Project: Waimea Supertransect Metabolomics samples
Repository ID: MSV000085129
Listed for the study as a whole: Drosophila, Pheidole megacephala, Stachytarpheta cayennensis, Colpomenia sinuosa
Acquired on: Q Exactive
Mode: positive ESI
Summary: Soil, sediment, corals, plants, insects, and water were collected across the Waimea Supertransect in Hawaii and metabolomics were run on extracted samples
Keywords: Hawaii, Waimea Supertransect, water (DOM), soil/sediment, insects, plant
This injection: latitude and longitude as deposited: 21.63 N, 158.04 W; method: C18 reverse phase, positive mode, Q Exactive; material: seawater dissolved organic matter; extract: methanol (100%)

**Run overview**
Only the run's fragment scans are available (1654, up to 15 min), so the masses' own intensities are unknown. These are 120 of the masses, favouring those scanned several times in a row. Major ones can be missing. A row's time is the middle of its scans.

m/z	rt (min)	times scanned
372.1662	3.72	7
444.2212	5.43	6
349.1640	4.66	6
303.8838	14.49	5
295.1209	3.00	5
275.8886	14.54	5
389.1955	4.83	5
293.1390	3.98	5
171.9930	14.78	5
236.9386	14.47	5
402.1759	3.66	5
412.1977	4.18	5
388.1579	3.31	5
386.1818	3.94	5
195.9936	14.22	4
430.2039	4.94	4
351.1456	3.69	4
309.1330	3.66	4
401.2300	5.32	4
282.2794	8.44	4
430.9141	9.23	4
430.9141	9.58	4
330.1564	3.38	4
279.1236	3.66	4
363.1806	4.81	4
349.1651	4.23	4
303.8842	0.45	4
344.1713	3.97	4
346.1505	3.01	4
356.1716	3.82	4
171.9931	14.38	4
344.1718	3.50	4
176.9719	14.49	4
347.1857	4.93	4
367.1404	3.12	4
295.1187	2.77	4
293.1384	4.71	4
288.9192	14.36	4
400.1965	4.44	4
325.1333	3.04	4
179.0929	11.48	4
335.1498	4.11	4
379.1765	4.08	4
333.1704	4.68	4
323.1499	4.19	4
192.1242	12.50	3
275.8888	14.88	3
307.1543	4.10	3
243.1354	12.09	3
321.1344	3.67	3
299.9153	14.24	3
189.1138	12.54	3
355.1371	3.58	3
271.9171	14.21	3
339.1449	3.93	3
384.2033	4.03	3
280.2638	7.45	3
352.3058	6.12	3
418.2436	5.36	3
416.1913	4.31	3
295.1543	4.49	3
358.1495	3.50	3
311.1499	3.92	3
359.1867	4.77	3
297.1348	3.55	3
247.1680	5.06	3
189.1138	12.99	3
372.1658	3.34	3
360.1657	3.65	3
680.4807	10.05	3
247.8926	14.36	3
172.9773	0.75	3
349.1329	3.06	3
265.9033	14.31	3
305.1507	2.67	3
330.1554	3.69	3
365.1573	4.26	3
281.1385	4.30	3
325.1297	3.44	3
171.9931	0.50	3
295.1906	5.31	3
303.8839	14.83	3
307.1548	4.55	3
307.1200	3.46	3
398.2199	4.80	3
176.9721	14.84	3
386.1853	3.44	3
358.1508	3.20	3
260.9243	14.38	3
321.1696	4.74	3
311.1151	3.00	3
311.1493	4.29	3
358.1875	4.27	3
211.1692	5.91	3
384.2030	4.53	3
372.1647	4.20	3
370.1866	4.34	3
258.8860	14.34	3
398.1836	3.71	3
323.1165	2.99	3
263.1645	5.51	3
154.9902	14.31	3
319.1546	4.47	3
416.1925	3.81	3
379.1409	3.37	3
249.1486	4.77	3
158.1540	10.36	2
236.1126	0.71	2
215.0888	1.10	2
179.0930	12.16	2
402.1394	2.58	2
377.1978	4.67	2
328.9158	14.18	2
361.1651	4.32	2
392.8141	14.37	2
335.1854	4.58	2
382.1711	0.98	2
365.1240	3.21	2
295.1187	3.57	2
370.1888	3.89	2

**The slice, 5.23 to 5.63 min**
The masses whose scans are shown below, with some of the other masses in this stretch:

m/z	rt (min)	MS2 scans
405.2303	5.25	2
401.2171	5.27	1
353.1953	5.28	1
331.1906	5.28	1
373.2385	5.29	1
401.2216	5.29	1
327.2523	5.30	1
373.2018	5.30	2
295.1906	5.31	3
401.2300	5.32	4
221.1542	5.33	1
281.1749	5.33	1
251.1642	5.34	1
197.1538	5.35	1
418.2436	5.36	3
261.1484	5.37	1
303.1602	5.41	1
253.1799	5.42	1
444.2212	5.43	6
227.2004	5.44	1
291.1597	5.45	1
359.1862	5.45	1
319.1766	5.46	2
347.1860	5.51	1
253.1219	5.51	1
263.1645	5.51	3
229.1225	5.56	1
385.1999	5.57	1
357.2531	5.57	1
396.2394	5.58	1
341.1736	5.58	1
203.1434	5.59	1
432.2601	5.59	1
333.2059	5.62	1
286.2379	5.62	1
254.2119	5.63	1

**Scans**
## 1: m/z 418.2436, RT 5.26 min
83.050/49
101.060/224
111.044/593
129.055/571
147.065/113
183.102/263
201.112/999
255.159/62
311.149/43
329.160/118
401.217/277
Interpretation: The ion is C20H36NO8+. Confidence 1.00.
Peaks:
  83.050: C5H7O+
  101.060: C5H9O2+
  111.044: C6H7O2+
  129.055: C6H9O3+
  147.065: C6H11O4+
  183.102: C10H15O3+
  201.112: C10H17O4+
  255.159: C14H23O4+
  329.160: C16H25O7+
  401.217: C20H33O8+

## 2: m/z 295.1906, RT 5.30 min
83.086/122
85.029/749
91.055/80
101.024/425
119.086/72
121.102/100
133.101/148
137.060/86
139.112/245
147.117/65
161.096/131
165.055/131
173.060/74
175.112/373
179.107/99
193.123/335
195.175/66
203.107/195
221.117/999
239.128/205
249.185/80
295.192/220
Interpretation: Ion C17H27O4+, likely [M+H]+ of C17H26O4; structure open. Confidence 0.85.
Peaks:
  83.086: C6H11+
  85.029: C4H5O2+
  91.055: C7H7+
  101.024: C4H5O3+
  119.086: C9H11+
  121.102: C9H13+
  133.101: C10H13+
  137.060: C8H9O2+
  139.112: C9H15O+
  147.117: C11H15+
  161.096: C11H13O+
  165.055: C9H9O3+
  175.112: C12H15O+
  179.107: C11H15O2+
  193.123: C12H17O2+
  195.175: C13H23O+
  221.117: C13H17O3+
  239.128: C13H19O4+
  249.185: C16H25O2+
  295.192: precursor

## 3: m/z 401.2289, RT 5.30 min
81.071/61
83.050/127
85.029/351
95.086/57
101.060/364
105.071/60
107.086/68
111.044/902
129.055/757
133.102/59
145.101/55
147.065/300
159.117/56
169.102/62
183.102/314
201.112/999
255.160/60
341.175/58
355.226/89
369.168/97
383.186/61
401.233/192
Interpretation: Ranked ion formulas (unconfirmed): C19H33N2O7+, score 0.74. The first would be C19H32N2O7 as [M+H]+. If C19H33N2O7+: fragment formulas: 355.226 C18H31N2O5+, 255.160 C14H23O4+, 201.112 C10H17O4+, 183.102 C10H15O3+, 169.102 C13H13+, 159.117 C12H15+, 147.065 C6H11O4+, 145.101 C11H13+, 133.102 C10H13+, 129.055 C6H9O3+, 111.044 C6H7O2+, 107.086 C8H11+, 105.071 C8H9+, 101.060 C5H9O2+, 95.086 C7H11+, 85.029 C4H5O2+, 83.050 C5H7O+, 81.071 C6H9+. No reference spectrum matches.

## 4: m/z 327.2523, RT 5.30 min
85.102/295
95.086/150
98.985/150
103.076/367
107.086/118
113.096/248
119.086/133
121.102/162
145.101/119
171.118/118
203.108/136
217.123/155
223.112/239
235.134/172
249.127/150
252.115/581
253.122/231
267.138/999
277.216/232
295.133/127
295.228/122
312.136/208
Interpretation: Ion C19H35O4+, likely [M+H]+ of C19H34O4; structure open.

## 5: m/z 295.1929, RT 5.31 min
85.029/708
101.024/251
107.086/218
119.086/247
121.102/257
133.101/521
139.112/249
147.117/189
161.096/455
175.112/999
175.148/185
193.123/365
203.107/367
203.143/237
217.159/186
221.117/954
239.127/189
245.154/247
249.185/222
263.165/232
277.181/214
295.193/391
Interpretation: Fragments with one fitting formula: 147.117 C11H15+, 133.101 C10H13+, 121.102 C9H13+, 119.086 C9H11+, 107.086 C8H11+, 101.024 C4H5O3+, 85.029 C4H5O2+. No confident formula. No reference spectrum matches.

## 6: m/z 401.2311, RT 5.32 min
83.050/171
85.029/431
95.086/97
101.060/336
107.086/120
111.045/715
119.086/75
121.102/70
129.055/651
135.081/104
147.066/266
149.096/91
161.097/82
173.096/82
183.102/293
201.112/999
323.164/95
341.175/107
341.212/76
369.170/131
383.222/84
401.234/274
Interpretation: Ion C24H33O5+, likely [M+H]+ of C24H32O5; structure open. Confidence 0.81.
Peaks:
  83.050: C5H7O+
  85.029: C4H5O2+
  95.086: C7H11+
  101.060: C5H9O2+
  107.086: C8H11+
  111.045: C6H7O2+
  119.086: C9H11+
  121.102: C9H13+
  129.055: C6H9O3+
  135.081: C9H11O+
  147.066: C6H11O4+
  149.096: C10H13O+
  161.097: C11H13O+
  173.096: C12H13O+
  183.102: C10H15O3+
  201.112: C10H17O4+
  323.164: C21H23O3+
  341.175: C21H25O4+
  341.212: C22H29O3+
  383.222: C24H31O4+
  401.234: precursor

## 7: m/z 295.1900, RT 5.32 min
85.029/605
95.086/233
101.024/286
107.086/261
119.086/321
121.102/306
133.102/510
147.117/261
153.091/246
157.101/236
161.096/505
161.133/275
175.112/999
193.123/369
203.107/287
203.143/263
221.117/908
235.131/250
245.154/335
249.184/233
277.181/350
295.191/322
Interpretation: Tentative composition C17H27O4+. A better scan would help confirm this. Confidence 0.88.
Peaks:
  85.029: C4H5O2+
  95.086: C7H11+
  101.024: C4H5O3+
  107.086: C8H11+
  119.086: C9H11+
  121.102: C9H13+
  133.102: C10H13+
  147.117: C11H15+
  153.091: C9H13O2+
  157.101: C12H13+
  161.096: C11H13O+
  161.133: C12H17+
  175.112: C12H15O+
  193.123: C12H17O2+
  203.143: C14H19O+
  221.117: C13H17O3+
  245.154: C16H21O2+
  277.181: C17H25O3+
  295.191: precursor

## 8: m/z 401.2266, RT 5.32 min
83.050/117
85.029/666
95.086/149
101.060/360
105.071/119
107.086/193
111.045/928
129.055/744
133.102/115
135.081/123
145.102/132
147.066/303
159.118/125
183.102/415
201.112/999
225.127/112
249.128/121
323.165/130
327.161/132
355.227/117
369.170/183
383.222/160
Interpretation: Fragments with one fitting formula: 159.118 C12H15+, 145.102 C11H13+, 133.102 C10H13+, 107.086 C8H11+, 105.071 C8H9+, 101.060 C5H9O2+, 95.086 C7H11+, 85.029 C4H5O2+, 83.050 C5H7O+. No confident formula. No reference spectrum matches.

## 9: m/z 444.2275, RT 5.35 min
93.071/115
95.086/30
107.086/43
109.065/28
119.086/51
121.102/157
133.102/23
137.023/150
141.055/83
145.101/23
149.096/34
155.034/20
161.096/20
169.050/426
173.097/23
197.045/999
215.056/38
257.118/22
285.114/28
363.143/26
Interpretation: Fragments with one fitting formula: 121.102 C9H13+, 119.086 C9H11+, 93.071 C7H9+. No confident formula. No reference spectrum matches.

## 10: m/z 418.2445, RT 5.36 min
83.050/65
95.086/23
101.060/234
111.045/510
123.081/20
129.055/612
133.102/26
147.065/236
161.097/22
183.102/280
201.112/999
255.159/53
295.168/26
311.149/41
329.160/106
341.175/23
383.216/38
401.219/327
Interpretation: The ion is C20H36NO8+. Confidence 1.00.
Peaks:
  83.050: C5H7O+
  101.060: C5H9O2+
  111.045: C6H7O2+
  129.055: C6H9O3+
  147.065: C6H11O4+
  183.102: C10H15O3+
  201.112: C10H17O4+
  255.159: C14H23O4+
  329.160: C16H25O7+
  401.219: C20H33O8+

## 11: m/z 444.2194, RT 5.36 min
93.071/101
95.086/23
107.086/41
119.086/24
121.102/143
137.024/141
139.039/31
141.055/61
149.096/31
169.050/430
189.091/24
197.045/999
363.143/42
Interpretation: Fragments with one fitting formula: 121.102 C9H13+, 93.071 C7H9+. No confident formula. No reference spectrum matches.

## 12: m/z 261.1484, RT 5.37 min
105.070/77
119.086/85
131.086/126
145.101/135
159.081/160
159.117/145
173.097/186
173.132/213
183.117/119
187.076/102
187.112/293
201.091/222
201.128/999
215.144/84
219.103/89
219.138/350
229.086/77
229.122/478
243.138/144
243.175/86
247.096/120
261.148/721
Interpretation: The ion is C16H21O3+. Confidence 1.00.
Peaks:
  105.070: C8H9+
  119.086: C9H11+
  131.086: C10H11+
  145.101: C11H13+
  159.081: C11H11O+
  159.117: C12H15+
  173.097: C12H13O+
  173.132: C13H17+
  183.117: C14H15+
  187.076: C12H11O2+
  187.112: C13H15O+
  201.091: C13H13O2+
  201.128: C14H17O+
  215.144: C15H19O+
  219.103: C13H15O3+
  219.138: C14H19O2+
  229.122: C15H17O2+
  243.138: C16H19O2+
  261.148: precursor

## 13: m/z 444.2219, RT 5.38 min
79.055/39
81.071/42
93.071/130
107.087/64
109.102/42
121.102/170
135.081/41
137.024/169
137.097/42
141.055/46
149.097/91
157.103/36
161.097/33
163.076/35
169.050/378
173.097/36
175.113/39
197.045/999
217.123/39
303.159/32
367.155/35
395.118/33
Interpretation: Ranked ion formulas (unconfirmed): C21H34NO9+, score 0.52. The first would be C21H30O9 as [M+NH4]+. If C21H34NO9+: assigned ions: 197.045 C9H9O5+, 169.050 C8H9O4+, 149.097 C10H13O+, 141.055 C7H9O3+, 137.097 C9H13O+, 137.024 C7H5O3+, 135.081 C9H11O+, 121.102 C9H13+, 109.102 C8H13+, 107.087 C8H11+, 93.071 C7H9+, 81.071 C6H9+. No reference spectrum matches.

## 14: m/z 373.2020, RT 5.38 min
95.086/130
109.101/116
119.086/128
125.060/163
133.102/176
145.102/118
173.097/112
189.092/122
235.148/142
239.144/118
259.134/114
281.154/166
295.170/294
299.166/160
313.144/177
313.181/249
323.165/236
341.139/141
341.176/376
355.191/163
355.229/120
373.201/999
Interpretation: The ion is C22H29O5+. Confidence 1.00.
Peaks:
  95.086: C7H11+
  109.101: C8H13+
  119.086: C9H11+
  125.060: C7H9O2+
  133.102: C10H13+
  145.102: C11H13+
  173.097: C12H13O+
  189.092: C12H13O2+
  235.148: C18H19+
  239.144: C17H19O+
  259.134: C16H19O3+
  281.154: C19H21O2+
  295.170: C20H23O2+
  299.166: C19H23O3+
  313.144: C19H21O4+
  313.181: C20H25O3+
  323.165: C21H23O3+
  341.176: C21H25O4+
  355.191: C22H27O4+
  373.201: precursor

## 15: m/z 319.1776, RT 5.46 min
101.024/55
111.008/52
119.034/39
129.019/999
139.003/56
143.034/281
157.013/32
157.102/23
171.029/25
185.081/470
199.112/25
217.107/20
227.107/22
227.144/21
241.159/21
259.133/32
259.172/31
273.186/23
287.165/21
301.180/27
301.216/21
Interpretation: Ion C15H27O7+, likely [M+H]+ of C15H26O7; structure open. Confidence 0.97. Class: Carboxylic acids and derivatives.
Ranked candidates for C15H26O7 [M+H]+:
  CCCCOC(=O)CC(O)(CC(=O)OCCCC)C(=O)OC (in silico) 0.12
  CCCCOC(=O)CC(O)(CC(=O)OC)C(=O)OCCCC (in silico) 0.07
  CCCCOC(CC(=O)OC)(CC(=O)OCCC)C(=O)OC 0.03
  not listed 0.78
Peaks:
  101.024: C4H5O3+
  111.008: C5H3O3+
  129.019: C5H5O4+
  143.034: C6H7O4+
  185.081: C9H13O4+

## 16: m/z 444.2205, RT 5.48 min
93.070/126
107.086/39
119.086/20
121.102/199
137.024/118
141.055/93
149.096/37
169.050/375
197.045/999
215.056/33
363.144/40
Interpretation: Fragments with one fitting formula: 121.102 C9H13+, 93.070 C7H9+. Ranked ion formulas (unconfirmed): C21H34NO9+, score 0.10. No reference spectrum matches.

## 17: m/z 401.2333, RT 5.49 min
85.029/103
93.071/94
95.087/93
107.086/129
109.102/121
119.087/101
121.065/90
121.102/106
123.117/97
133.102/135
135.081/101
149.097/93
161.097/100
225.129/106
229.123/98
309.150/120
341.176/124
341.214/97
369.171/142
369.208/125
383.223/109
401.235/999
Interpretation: Tentative composition C24H33O5+. Confidence 0.82.
Peaks:
  85.029: C4H5O2+
  93.071: C7H9+
  95.087: C7H11+
  107.086: C8H11+
  109.102: C8H13+
  119.087: C9H11+
  121.065: C8H9O+
  121.102: C9H13+
  123.117: C9H15+
  133.102: C10H13+
  135.081: C9H11O+
  149.097: C10H13O+
  161.097: C11H13O+
  225.129: C16H17O+
  229.123: C15H17O2+
  341.176: C21H25O4+
  341.214: C22H29O3+
  369.208: C23H29O4+
  383.223: C24H31O4+
  401.235: precursor

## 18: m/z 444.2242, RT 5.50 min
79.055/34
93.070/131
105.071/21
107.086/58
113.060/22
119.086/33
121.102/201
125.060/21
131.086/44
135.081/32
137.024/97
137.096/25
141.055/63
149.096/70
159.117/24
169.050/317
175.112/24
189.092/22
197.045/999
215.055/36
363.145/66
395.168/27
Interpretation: Fragments with one fitting formula: 121.102 C9H13+, 107.086 C8H11+, 93.070 C7H9+. Ranked ion formulas (unconfirmed): C21H34NO9+, score 0.47. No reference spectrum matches.

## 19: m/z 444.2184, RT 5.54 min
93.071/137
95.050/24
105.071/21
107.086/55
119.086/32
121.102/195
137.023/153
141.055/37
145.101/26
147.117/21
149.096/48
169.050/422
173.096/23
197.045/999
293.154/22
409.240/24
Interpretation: Tentative composition C28H30NO4+. A better scan would help confirm this. Some main peaks are unassigned, so the spectrum may be mixed.

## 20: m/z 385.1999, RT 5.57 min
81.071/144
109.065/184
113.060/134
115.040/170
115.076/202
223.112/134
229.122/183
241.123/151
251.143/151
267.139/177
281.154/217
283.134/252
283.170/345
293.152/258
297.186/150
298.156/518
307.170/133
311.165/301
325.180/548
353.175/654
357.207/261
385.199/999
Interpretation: Losses from the precursor: CO to 357.207, CH4O to 353.175, C2H4O2 to 325.180. Fragments with one fitting formula: 115.040 C5H7O3+, 113.060 C6H9O2+, 81.071 C6H9+. Ranked ion formulas (unconfirmed): C23H29O5+, score 0.36. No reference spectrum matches.

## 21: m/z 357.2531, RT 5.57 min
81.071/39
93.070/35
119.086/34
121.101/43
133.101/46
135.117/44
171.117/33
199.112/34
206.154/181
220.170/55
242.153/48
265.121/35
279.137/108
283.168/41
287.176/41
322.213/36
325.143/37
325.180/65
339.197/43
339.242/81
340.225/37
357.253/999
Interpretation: Losses from the precursor: H2O to 339.242. Fragments with one fitting formula: 135.117 C10H15+, 133.101 C10H13+, 121.101 C9H13+, 119.086 C9H11+, 93.070 C7H9+, 81.071 C6H9+. No confident formula. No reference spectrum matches.

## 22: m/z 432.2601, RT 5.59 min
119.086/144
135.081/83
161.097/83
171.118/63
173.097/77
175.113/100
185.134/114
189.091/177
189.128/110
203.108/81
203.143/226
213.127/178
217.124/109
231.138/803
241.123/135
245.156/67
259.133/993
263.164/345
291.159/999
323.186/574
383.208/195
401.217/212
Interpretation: Ion C21H38NO8+, likely [M+NH4]+ of C21H34O8; structure open. A better scan would help confirm this. Confidence 0.84.
Peaks:
  119.086: C9H11+
  135.081: C9H11O+
  161.097: C11H13O+
  171.118: C13H15+
  173.097: C12H13O+
  175.113: C12H15O+
  185.134: C14H17+
  189.091: C12H13O2+
  189.128: C13H17O+
  203.108: C13H15O2+
  203.143: C14H19O+
  213.127: C15H17O+
  217.124: C14H17O2+
  231.138: C15H19O2+
  323.186: C18H27O5+
  383.208: C20H31O7+
  401.217: C20H33O8+

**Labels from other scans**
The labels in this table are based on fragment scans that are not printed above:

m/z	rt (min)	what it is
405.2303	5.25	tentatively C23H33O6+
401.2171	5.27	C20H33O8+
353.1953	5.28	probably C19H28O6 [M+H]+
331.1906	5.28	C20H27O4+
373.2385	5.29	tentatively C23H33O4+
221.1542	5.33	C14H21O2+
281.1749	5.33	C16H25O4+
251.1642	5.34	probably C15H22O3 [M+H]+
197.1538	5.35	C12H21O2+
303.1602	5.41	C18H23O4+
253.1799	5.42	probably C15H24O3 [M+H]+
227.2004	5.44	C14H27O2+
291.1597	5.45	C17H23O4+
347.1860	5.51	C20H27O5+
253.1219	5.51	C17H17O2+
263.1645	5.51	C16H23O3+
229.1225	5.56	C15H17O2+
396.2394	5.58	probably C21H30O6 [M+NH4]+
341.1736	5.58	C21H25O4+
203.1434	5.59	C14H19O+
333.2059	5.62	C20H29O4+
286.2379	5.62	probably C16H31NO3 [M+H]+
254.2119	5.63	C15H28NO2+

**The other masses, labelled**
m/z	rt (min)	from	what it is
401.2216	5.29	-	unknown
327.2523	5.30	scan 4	probably C19H34O4 [M+H]+
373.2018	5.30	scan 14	C22H29O5+
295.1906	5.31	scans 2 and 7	probably C17H26O4 [M+H]+
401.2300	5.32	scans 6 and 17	probably C24H32O5 [M+H]+
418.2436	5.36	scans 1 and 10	C20H36NO8+
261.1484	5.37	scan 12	C16H21O3+
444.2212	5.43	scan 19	tentatively C28H30NO4+ (the spectrum may be mixed)
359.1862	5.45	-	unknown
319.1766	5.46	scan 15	probably C15H26O7 [M+H]+
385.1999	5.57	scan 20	unknown
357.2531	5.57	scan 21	unknown
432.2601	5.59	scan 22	probably C21H34O8 [M+NH4]+